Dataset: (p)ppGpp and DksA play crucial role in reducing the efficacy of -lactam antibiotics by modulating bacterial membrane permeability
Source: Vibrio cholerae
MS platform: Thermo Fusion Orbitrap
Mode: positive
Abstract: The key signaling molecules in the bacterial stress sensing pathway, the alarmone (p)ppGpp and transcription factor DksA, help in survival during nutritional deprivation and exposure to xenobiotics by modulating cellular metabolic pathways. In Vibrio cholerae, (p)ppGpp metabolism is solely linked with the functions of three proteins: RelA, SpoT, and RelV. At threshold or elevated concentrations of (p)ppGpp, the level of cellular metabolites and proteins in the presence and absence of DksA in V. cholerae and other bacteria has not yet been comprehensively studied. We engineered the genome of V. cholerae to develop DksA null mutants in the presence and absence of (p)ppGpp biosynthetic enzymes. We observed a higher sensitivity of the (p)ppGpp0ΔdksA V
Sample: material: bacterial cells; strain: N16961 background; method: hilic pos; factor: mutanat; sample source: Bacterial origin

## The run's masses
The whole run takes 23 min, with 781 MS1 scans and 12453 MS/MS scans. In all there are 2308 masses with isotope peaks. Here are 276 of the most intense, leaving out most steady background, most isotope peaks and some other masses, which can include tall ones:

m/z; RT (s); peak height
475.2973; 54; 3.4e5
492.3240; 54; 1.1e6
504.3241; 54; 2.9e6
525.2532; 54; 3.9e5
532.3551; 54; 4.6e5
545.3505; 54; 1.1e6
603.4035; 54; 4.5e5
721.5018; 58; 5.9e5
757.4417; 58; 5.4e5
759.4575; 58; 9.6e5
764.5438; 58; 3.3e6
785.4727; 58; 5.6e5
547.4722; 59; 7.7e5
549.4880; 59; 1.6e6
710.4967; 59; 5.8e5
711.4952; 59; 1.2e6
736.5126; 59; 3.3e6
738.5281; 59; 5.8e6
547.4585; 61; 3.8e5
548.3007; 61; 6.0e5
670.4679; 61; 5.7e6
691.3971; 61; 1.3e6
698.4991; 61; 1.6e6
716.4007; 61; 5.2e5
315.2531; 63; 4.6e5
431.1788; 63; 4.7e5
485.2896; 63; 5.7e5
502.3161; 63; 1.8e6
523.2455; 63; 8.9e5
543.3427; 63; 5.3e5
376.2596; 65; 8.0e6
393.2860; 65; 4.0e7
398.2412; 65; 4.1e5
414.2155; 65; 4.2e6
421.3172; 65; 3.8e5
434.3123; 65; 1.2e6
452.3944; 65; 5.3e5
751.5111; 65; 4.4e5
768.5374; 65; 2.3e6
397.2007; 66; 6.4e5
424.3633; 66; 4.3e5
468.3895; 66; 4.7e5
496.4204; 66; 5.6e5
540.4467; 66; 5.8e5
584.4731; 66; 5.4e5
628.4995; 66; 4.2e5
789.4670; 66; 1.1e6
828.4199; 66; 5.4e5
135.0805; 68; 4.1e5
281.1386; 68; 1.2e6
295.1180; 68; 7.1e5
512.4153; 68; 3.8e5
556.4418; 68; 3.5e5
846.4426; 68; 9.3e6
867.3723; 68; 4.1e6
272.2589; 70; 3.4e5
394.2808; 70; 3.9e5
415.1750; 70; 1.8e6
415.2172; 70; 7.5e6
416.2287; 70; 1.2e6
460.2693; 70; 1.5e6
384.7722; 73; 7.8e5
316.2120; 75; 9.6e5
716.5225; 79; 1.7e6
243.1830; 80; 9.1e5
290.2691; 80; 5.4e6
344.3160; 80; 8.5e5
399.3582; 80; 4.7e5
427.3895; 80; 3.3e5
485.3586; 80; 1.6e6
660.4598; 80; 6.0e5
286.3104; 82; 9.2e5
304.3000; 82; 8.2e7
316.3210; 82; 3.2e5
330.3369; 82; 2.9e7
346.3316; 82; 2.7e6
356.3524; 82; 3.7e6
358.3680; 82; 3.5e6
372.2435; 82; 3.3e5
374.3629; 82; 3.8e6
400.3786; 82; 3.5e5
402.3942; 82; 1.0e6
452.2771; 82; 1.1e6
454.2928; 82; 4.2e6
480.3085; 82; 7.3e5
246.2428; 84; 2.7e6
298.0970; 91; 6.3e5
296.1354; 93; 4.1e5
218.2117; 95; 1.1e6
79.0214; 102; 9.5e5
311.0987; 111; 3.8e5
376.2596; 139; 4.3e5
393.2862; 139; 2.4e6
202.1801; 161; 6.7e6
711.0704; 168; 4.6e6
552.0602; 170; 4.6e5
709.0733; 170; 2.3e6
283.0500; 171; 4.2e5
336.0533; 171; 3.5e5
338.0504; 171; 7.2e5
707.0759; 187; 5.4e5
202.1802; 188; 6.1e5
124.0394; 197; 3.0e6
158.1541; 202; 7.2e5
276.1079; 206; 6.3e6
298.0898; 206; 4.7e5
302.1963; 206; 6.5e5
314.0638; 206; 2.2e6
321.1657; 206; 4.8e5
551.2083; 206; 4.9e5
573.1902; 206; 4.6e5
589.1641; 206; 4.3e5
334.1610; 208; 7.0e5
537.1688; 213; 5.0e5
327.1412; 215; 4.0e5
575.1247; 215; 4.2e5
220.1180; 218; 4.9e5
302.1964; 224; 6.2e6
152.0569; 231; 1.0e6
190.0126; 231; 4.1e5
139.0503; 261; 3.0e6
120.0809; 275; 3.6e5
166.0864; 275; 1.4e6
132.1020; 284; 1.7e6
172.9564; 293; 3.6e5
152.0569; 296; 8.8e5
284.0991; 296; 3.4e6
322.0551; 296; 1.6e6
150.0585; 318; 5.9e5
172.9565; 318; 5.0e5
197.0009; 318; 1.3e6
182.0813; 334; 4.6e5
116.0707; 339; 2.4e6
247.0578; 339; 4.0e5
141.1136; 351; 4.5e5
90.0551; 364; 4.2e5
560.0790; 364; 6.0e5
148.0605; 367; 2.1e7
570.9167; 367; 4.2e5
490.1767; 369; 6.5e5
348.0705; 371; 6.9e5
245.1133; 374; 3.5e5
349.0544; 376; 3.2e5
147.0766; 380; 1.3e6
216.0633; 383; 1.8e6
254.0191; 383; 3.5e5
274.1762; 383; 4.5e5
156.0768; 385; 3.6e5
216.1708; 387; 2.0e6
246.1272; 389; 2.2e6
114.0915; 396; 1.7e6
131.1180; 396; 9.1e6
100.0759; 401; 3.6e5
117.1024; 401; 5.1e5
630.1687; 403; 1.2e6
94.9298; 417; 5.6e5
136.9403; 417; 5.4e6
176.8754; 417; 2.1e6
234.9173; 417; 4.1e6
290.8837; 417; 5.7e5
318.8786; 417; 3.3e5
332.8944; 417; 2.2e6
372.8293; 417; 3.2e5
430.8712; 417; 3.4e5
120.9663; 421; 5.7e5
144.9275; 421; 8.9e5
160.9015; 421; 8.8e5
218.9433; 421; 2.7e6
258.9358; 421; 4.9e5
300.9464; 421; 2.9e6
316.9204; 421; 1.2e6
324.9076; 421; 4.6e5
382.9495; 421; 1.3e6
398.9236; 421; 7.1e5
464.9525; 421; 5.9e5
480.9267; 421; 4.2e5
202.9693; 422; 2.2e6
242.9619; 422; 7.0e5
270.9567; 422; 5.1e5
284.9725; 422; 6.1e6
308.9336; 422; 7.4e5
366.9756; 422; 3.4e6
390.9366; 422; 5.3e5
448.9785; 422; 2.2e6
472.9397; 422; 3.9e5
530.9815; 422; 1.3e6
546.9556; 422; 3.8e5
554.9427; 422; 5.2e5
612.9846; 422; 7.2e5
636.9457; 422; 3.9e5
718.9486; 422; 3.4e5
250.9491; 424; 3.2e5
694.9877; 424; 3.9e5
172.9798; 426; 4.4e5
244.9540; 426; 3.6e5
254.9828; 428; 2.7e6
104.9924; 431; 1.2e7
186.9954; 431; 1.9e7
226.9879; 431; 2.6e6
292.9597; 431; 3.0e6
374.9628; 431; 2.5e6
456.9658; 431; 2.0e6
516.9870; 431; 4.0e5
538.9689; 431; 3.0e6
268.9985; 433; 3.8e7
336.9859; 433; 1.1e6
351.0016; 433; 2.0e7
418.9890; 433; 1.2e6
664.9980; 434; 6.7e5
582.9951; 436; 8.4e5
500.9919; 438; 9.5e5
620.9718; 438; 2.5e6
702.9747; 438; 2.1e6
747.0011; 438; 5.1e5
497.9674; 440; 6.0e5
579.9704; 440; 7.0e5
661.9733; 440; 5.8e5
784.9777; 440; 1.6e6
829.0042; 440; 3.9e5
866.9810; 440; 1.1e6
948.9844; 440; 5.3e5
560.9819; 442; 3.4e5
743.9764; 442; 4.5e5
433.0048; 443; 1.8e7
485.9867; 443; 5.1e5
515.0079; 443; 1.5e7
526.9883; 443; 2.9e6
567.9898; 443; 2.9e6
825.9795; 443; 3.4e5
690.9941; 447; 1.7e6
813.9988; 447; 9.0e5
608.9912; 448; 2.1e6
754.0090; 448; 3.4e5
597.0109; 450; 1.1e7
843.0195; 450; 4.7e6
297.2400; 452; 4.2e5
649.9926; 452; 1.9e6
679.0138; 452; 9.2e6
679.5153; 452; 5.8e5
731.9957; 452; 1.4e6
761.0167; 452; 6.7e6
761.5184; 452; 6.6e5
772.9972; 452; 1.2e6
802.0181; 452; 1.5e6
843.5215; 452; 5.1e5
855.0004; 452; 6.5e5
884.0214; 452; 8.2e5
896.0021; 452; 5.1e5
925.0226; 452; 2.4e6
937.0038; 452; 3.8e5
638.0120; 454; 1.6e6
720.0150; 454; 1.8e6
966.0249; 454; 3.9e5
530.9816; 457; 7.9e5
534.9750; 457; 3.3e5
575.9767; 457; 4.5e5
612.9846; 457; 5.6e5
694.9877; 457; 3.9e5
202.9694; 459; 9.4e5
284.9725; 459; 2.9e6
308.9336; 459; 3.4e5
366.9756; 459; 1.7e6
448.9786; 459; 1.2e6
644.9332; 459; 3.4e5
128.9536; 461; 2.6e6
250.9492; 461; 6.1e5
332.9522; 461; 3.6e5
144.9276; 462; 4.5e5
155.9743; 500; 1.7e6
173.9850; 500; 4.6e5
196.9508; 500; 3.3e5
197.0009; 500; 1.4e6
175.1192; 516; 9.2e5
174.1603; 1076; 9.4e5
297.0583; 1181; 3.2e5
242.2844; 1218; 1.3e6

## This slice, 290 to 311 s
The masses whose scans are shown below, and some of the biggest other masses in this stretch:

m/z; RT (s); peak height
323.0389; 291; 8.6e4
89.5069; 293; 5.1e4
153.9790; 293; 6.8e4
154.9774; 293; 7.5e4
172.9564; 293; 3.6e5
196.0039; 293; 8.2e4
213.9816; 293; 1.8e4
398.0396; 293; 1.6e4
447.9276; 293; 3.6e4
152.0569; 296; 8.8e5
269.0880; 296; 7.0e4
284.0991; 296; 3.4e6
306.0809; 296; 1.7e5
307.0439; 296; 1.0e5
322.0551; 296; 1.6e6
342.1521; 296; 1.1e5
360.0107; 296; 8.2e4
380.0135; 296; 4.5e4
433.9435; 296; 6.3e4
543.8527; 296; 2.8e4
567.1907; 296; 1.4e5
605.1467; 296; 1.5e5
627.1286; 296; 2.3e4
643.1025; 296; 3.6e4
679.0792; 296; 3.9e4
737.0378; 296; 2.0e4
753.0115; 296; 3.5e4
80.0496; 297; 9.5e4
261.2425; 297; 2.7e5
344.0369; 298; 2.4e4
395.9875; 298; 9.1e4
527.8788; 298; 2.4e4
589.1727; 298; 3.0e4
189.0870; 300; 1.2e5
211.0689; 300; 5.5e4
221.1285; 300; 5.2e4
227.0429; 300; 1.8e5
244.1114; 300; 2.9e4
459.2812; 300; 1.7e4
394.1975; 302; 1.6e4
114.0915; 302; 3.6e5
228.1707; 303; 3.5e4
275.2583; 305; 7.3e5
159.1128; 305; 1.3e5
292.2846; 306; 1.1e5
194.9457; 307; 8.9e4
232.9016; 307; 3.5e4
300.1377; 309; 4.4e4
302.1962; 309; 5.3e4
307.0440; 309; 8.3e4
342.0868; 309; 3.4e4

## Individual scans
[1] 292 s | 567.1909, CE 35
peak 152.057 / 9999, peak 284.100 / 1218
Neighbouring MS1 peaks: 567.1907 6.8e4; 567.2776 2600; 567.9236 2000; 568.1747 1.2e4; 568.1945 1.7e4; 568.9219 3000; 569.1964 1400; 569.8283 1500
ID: Composition C20H27N10O10+; not identified further.
Assigned peaks: 152.057 C5H6N5O+

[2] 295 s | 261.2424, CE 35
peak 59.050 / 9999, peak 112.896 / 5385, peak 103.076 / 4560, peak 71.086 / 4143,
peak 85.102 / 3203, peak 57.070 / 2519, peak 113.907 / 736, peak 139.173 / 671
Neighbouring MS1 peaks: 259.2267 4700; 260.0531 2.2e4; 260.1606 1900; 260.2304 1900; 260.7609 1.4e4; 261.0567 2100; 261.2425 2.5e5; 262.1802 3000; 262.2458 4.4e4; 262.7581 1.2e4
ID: Likely formula C15H32O3 ([M+H]+, ion C15H33O3+).
Assigned peaks: 103.076 C5H11O2+; 85.102 C6H13+; 71.086 C5H11+; 59.050 C3H7O+; 57.070 C4H9+
Structure candidates for C15H32O3 [M+H]+, most likely first: 0.45 1-[2-(2-methoxyethoxy)ethoxy]decane, CCCCCCCCCCOCCOCCOC; 0.55 other

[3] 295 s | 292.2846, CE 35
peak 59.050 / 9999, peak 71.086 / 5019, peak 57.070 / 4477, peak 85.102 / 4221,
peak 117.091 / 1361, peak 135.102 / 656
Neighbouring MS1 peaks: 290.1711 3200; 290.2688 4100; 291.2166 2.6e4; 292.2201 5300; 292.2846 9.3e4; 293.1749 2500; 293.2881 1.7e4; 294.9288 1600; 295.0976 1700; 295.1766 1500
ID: Likely formula C16H34O3 ([M+NH4]+, ion C16H38NO3+).
Assigned peaks: 135.102 C6H15O3+; 117.091 C6H13O2+; 85.102 C6H13+; 71.086 C5H11+; 59.050 C3H7O+; 57.070 C4H9+

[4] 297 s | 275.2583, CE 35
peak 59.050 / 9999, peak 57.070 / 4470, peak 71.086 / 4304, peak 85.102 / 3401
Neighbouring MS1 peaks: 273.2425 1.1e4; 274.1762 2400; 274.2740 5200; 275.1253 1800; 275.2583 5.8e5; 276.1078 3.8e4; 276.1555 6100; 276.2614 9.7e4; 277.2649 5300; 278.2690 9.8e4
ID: Likely formula C16H34O3 ([M+H]+, ion C16H35O3+).
Assigned peaks: 85.102 C6H13+; 71.086 C5H11+; 59.050 C3H7O+; 57.070 C4H9+
Structure candidates for C16H34O3 [M+H]+, most likely first: 0.11 1-(1-decoxypropan-2-yloxy)propan-2-ol, CCCCCCCCCCOCC(C)OCC(C)O; 0.08 CC(C)CCCC(C)CCOCC(C)OCC(C)O (in silico); 0.81 other

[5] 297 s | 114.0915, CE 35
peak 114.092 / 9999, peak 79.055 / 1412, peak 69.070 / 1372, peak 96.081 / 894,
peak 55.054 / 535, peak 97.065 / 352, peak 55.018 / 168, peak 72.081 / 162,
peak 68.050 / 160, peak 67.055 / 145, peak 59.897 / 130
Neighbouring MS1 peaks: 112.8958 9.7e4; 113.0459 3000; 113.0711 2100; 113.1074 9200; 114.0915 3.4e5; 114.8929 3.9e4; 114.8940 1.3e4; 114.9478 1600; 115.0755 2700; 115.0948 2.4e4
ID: Composition C6H12NO+; not identified further.
Assigned peaks: 114.092 C6H12NO+ (precursor); 97.065 C6H9O+; 96.081 C6H10N+; 79.055 C6H7+; 72.081 C4H10N+; 69.070 C5H9+; 68.050 C4H6N+; 67.055 C5H7+; 55.054 C4H7+; 55.018 C3H3O+

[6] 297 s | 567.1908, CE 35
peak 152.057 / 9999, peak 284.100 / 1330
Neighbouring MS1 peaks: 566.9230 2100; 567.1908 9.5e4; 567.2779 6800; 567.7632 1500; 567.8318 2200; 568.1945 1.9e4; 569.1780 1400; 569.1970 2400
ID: Likely formula C10H13N5O5 ([2M+H]+, ion C20H27N10O10+). Another ion of the same compound would help confirm this.
Assigned peaks: 152.057 C5H6N5O+

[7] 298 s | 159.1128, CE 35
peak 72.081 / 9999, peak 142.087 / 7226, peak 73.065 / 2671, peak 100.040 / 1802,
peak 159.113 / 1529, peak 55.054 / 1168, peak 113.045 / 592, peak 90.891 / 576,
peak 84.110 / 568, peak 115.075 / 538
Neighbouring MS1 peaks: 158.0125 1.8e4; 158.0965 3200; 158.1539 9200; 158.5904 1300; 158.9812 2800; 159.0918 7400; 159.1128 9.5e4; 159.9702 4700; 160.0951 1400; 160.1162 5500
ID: Likely formula C7H14N2O2 ([M+H]+, ion C7H15N2O2+).
Assigned peaks: 159.113 C7H15N2O2+ (precursor); 142.087 C7H12NO2+; 115.075 C6H11O2+; 100.040 C4H6NO2+; 73.065 C4H9O+; 72.081 C4H10N+; 55.054 C4H7+

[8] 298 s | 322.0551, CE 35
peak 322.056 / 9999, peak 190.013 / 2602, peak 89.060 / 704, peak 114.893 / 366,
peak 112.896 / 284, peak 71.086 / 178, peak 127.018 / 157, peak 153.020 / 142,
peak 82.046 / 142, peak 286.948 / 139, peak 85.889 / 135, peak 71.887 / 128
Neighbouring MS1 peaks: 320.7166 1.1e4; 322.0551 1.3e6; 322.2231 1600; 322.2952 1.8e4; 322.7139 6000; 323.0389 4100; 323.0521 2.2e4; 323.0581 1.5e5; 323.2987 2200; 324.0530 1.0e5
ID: Likely formula C10H13N5O5 ([M+K]+, ion C10H13KN5O5+). Another ion of the same compound would help confirm this.
Assigned peaks: 322.056 C10H13KN5O5+ (precursor); 190.013 C5H5KN5O+; 153.020 C7H5O4+; 89.060 C4H9O2+; 71.086 C5H11+

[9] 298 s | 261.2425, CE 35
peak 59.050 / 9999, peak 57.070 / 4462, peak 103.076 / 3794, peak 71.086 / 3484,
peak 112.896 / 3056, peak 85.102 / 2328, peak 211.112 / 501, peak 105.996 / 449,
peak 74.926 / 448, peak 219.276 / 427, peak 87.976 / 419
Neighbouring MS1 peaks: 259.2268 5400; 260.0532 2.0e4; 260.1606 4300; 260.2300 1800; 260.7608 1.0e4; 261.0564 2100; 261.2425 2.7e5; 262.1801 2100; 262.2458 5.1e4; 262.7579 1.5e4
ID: Likely formula C15H32O3 ([M+H]+, ion C15H33O3+).
Assigned peaks: 103.076 C5H11O2+; 85.102 C6H13+; 71.086 C5H11+; 59.050 C3H7O+; 57.070 C4H9+
Structure candidates for C15H32O3 [M+H]+, most likely first: 0.45 1-[2-(2-methoxyethoxy)ethoxy]decane, CCCCCCCCCCOCCOCCOC; 0.55 other

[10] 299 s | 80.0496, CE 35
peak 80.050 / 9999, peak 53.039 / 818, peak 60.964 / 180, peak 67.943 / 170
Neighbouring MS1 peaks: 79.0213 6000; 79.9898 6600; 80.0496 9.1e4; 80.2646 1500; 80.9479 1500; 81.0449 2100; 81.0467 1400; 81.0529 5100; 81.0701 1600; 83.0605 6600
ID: Composition C5H6N+; not identified further.
Assigned peaks: 80.050 C5H6N+ (precursor); 53.039 C4H5+

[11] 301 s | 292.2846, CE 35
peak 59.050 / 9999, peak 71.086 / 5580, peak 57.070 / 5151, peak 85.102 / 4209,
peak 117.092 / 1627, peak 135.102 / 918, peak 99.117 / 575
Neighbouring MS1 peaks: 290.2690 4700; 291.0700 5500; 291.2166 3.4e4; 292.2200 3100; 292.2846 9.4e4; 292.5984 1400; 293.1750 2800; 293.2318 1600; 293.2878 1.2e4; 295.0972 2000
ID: Likely formula C16H34O3 ([M+NH4]+, ion C16H38NO3+).
Assigned peaks: 135.102 C6H15O3+; 117.092 C6H13O2+; 99.117 C7H15+; 85.102 C6H13+; 71.086 C5H11+; 59.050 C3H7O+; 57.070 C4H9+

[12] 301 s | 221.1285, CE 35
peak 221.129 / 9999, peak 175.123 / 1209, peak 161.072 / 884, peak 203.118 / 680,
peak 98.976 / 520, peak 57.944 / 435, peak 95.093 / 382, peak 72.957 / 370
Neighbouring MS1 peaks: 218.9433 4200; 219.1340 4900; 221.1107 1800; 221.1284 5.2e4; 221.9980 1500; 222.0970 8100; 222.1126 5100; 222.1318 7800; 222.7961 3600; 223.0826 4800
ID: Composition C12H17N2O2+; not identified further.
Assigned peaks: 221.129 C12H17N2O2+ (precursor); 203.118 C12H15N2O+; 175.123 C11H15N2+; 161.072 C9H9N2O+

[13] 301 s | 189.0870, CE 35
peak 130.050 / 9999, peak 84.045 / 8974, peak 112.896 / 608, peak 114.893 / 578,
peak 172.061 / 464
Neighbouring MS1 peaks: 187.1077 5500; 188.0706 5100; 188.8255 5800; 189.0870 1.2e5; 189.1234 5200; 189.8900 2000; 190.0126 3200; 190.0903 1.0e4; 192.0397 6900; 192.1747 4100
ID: Neutral formula C7H12N2O4 ([M+H]+); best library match Aceglutamide, SMILES CC(=O)NC(CCC(N)=O)C(=O)O.
Assigned peaks: 172.061 C7H10NO4+; 130.050 C5H8NO3+; 84.045 C4H6NO+

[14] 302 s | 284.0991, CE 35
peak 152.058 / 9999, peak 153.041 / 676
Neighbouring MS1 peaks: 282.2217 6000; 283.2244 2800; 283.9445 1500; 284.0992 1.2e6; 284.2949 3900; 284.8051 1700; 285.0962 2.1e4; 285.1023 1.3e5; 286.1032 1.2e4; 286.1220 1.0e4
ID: Appears at about the same time as scan 6, and the two masses fit one molecule, C10H13N5O5, as [2M+H]+ there and [M+H]+ here. That would make the ion C10H14N5O5+.
Assigned peaks: 153.041 C5H5N4O2+; 152.058 C5H6N5O+
Structure candidates for C10H13N5O5 [M+H]+, most likely first: 0.43 Guanosine, Nc1nc2c(ncn2C2OC(CO)C(O)C2O)c(=O)[nH]1; 0.57 other

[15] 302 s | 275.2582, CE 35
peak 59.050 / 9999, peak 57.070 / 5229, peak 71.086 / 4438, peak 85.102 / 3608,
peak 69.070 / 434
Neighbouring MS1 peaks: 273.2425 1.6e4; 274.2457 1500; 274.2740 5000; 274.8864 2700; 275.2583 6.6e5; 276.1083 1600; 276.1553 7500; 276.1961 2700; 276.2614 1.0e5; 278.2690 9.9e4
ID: Likely formula C16H34O3 ([M+H]+, ion C16H35O3+).
Assigned peaks: 85.102 C6H13+; 71.086 C5H11+; 69.070 C5H9+; 59.050 C3H7O+; 57.070 C4H9+
Structure candidates for C16H34O3 [M+H]+, most likely first: 0.11 1-(1-decoxypropan-2-yloxy)propan-2-ol, CCCCCCCCCCOCC(C)OCC(C)O; 0.08 CC(C)CCCC(C)CCOCC(C)OCC(C)O (in silico); 0.81 other

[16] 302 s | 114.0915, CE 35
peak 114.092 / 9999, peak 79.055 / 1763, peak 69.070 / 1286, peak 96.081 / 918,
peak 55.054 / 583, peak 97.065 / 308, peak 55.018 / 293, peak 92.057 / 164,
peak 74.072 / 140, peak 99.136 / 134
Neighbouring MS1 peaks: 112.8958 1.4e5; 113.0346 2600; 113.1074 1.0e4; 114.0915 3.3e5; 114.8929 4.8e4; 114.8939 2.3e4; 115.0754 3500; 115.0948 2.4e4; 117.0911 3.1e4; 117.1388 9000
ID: Composition C6H12NO+; not identified further.
Assigned peaks: 114.092 C6H12NO+ (precursor); 97.065 C6H9O+; 96.081 C6H10N+; 79.055 C6H7+; 69.070 C5H9+; 55.054 C4H7+; 55.018 C3H3O+

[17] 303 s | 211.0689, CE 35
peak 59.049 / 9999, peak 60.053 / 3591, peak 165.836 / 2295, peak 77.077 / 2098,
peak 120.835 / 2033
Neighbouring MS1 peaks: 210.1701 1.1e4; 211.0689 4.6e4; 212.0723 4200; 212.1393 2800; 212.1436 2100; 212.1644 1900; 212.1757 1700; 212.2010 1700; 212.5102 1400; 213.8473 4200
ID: Elutes with scan 13, and the two masses fit one molecule, C7H12N2O4, as [M+H]+ there and [M+Na]+ here. So this ion is probably C7H12N2NaO4+.

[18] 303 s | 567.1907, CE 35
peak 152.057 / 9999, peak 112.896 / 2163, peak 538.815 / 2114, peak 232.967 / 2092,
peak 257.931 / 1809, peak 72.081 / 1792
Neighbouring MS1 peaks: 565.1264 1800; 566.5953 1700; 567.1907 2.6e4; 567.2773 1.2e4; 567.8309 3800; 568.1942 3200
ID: Likely formula C10H13N5O5 ([2M+H]+, ion C20H27N10O10+). Another ion of the same compound would help confirm this.
Assigned peaks: 152.057 C5H6N5O+; 72.081 C4H10N+

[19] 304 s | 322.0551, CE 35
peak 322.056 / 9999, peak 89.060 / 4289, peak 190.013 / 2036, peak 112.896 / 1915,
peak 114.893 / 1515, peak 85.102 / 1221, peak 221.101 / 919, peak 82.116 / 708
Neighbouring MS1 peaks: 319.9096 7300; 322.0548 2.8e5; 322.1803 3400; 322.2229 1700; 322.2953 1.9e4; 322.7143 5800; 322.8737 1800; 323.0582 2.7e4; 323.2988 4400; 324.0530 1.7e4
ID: Likely formula C10H13N5O5 ([M+K]+, ion C10H13KN5O5+). Another ion of the same compound would help confirm this.
Assigned peaks: 322.056 C10H13KN5O5+ (precursor); 190.013 C5H5KN5O+; 89.060 C4H9O2+

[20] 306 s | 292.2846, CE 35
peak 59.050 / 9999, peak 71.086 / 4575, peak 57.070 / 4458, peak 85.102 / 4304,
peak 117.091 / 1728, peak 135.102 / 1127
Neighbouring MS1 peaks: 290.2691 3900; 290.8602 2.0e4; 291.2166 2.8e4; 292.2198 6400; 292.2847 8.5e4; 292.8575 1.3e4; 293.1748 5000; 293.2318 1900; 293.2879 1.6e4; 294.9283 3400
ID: Likely formula C16H34O3 ([M+NH4]+, ion C16H38NO3+).
Assigned peaks: 135.102 C6H15O3+; 117.091 C6H13O2+; 85.102 C6H13+; 71.086 C5H11+; 59.050 C3H7O+; 57.070 C4H9+

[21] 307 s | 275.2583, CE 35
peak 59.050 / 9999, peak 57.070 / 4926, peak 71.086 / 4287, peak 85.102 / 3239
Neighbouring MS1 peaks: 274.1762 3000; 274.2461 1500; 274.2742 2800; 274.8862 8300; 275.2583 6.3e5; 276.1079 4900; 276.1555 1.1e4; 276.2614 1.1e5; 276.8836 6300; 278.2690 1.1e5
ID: Likely formula C16H34O3 ([M+H]+, ion C16H35O3+).
Assigned peaks: 85.102 C6H13+; 71.086 C5H11+; 59.050 C3H7O+; 57.070 C4H9+
Structure candidates for C16H34O3 [M+H]+, most likely first: 0.11 1-(1-decoxypropan-2-yloxy)propan-2-ol, CCCCCCCCCCOCC(C)OCC(C)O; 0.08 CC(C)CCCC(C)CCOCC(C)OCC(C)O (in silico); 0.81 other

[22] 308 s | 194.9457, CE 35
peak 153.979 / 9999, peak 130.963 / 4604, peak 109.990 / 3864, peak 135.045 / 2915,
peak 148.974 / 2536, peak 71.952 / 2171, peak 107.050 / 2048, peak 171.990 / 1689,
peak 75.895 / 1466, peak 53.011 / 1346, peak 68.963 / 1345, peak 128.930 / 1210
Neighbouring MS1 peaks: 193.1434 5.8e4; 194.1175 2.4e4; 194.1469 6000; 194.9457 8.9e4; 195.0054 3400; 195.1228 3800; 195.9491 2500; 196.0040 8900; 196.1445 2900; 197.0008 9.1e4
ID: Reads as inorganic or metal-containing ion.

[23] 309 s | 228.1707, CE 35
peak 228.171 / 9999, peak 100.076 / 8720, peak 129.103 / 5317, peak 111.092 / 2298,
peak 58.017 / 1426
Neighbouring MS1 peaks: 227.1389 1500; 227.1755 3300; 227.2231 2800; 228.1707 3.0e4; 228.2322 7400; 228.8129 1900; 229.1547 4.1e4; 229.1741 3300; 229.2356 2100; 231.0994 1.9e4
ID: Ion formula probably C11H22N3O2+.
Assigned peaks: 228.171 C11H22N3O2+ (precursor); 129.103 C6H13N2O+; 111.092 C6H11N2+; 100.076 C5H10NO+
Structure candidates for C11H21N3O2 [M+H]+, most likely first: 0.10 5-[[3-(cyclopropylamino)-3-oxopropyl]amino]pentanamide, NC(=O)CCCCNCCC(=O)NC1CC1; 0.90 other

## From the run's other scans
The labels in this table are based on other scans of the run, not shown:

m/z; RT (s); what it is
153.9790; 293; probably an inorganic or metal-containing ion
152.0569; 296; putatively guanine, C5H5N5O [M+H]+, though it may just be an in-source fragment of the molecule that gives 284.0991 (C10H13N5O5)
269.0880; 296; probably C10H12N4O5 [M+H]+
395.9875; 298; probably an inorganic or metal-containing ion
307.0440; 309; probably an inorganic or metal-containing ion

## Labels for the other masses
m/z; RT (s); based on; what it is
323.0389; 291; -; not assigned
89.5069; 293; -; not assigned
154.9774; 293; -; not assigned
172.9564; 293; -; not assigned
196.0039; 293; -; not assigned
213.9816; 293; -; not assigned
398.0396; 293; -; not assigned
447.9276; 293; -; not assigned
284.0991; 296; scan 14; probably C10H13N5O5 [M+H]+
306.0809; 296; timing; probably [M+Na]+ of the molecule that gives 284.0991 (C10H13N5O5)
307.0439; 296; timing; probably [M+K]+ of the molecule that gives 269.0880 (C10H12N4O5)
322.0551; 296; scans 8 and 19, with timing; probably [M+K]+ of the molecule that gives 284.0991 (C10H13N5O5)
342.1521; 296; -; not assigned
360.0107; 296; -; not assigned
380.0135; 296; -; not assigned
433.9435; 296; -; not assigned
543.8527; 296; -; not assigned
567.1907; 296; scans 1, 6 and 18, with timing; probably [2M+H]+ of the molecule that gives 284.0991 (C10H13N5O5)
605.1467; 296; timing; probably [2M+K]+ of the molecule that gives 284.0991 (C10H13N5O5)
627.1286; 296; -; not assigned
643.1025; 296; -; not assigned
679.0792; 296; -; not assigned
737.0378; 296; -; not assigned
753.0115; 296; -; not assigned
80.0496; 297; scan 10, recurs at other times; C5H6N+ (perhaps background, or a peak's tail)
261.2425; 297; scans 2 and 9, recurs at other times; probably C15H32O3 [M+H]+ (perhaps background, or a peak's tail)
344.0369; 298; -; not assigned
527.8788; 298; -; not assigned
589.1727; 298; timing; probably [2M+Na]+ of the molecule that gives 284.0991 (C10H13N5O5)
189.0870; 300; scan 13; putatively Aceglutamide, C7H12N2O4 [M+H]+
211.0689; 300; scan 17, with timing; probably [M+Na]+ of the molecule that gives 189.0870 (putatively Aceglutamide)
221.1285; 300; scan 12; C12H17N2O2+
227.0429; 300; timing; probably [M+K]+ of the molecule that gives 189.0870 (putatively Aceglutamide)
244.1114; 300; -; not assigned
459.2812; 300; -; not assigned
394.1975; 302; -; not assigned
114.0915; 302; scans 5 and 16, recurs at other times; C6H12NO+ (perhaps background, or a peak's tail)
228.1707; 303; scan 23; tentatively C11H22N3O2+
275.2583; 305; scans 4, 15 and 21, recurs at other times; probably C16H34O3 [M+H]+ (perhaps background, or a peak's tail)
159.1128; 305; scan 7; probably C7H14N2O2 [M+H]+
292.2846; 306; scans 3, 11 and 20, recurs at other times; probably C16H34O3 [M+NH4]+ (perhaps background, or a peak's tail)
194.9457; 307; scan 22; probably an inorganic or metal-containing ion
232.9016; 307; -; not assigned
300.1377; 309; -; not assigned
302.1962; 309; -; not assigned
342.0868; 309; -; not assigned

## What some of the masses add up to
- At 296 s, 6 masses probably come from one molecule, C10H13N5O5: 284.0991 [M+H]+, 306.0809 [M+Na]+, 322.0551 [M+K]+, 567.1907 [2M+H]+, 589.1727 [2M+Na]+ and 605.1467 [2M+K]+.
- At 296 s, 2 masses probably come from one molecule, C10H12N4O5: 269.0880 [M+H]+ and 307.0439 [M+K]+.
- At 300 s, 3 masses probably come from one molecule, putatively Aceglutamide (C7H12N2O4): 189.0870 [M+H]+, 211.0689 [M+Na]+ and 227.0429 [M+K]+.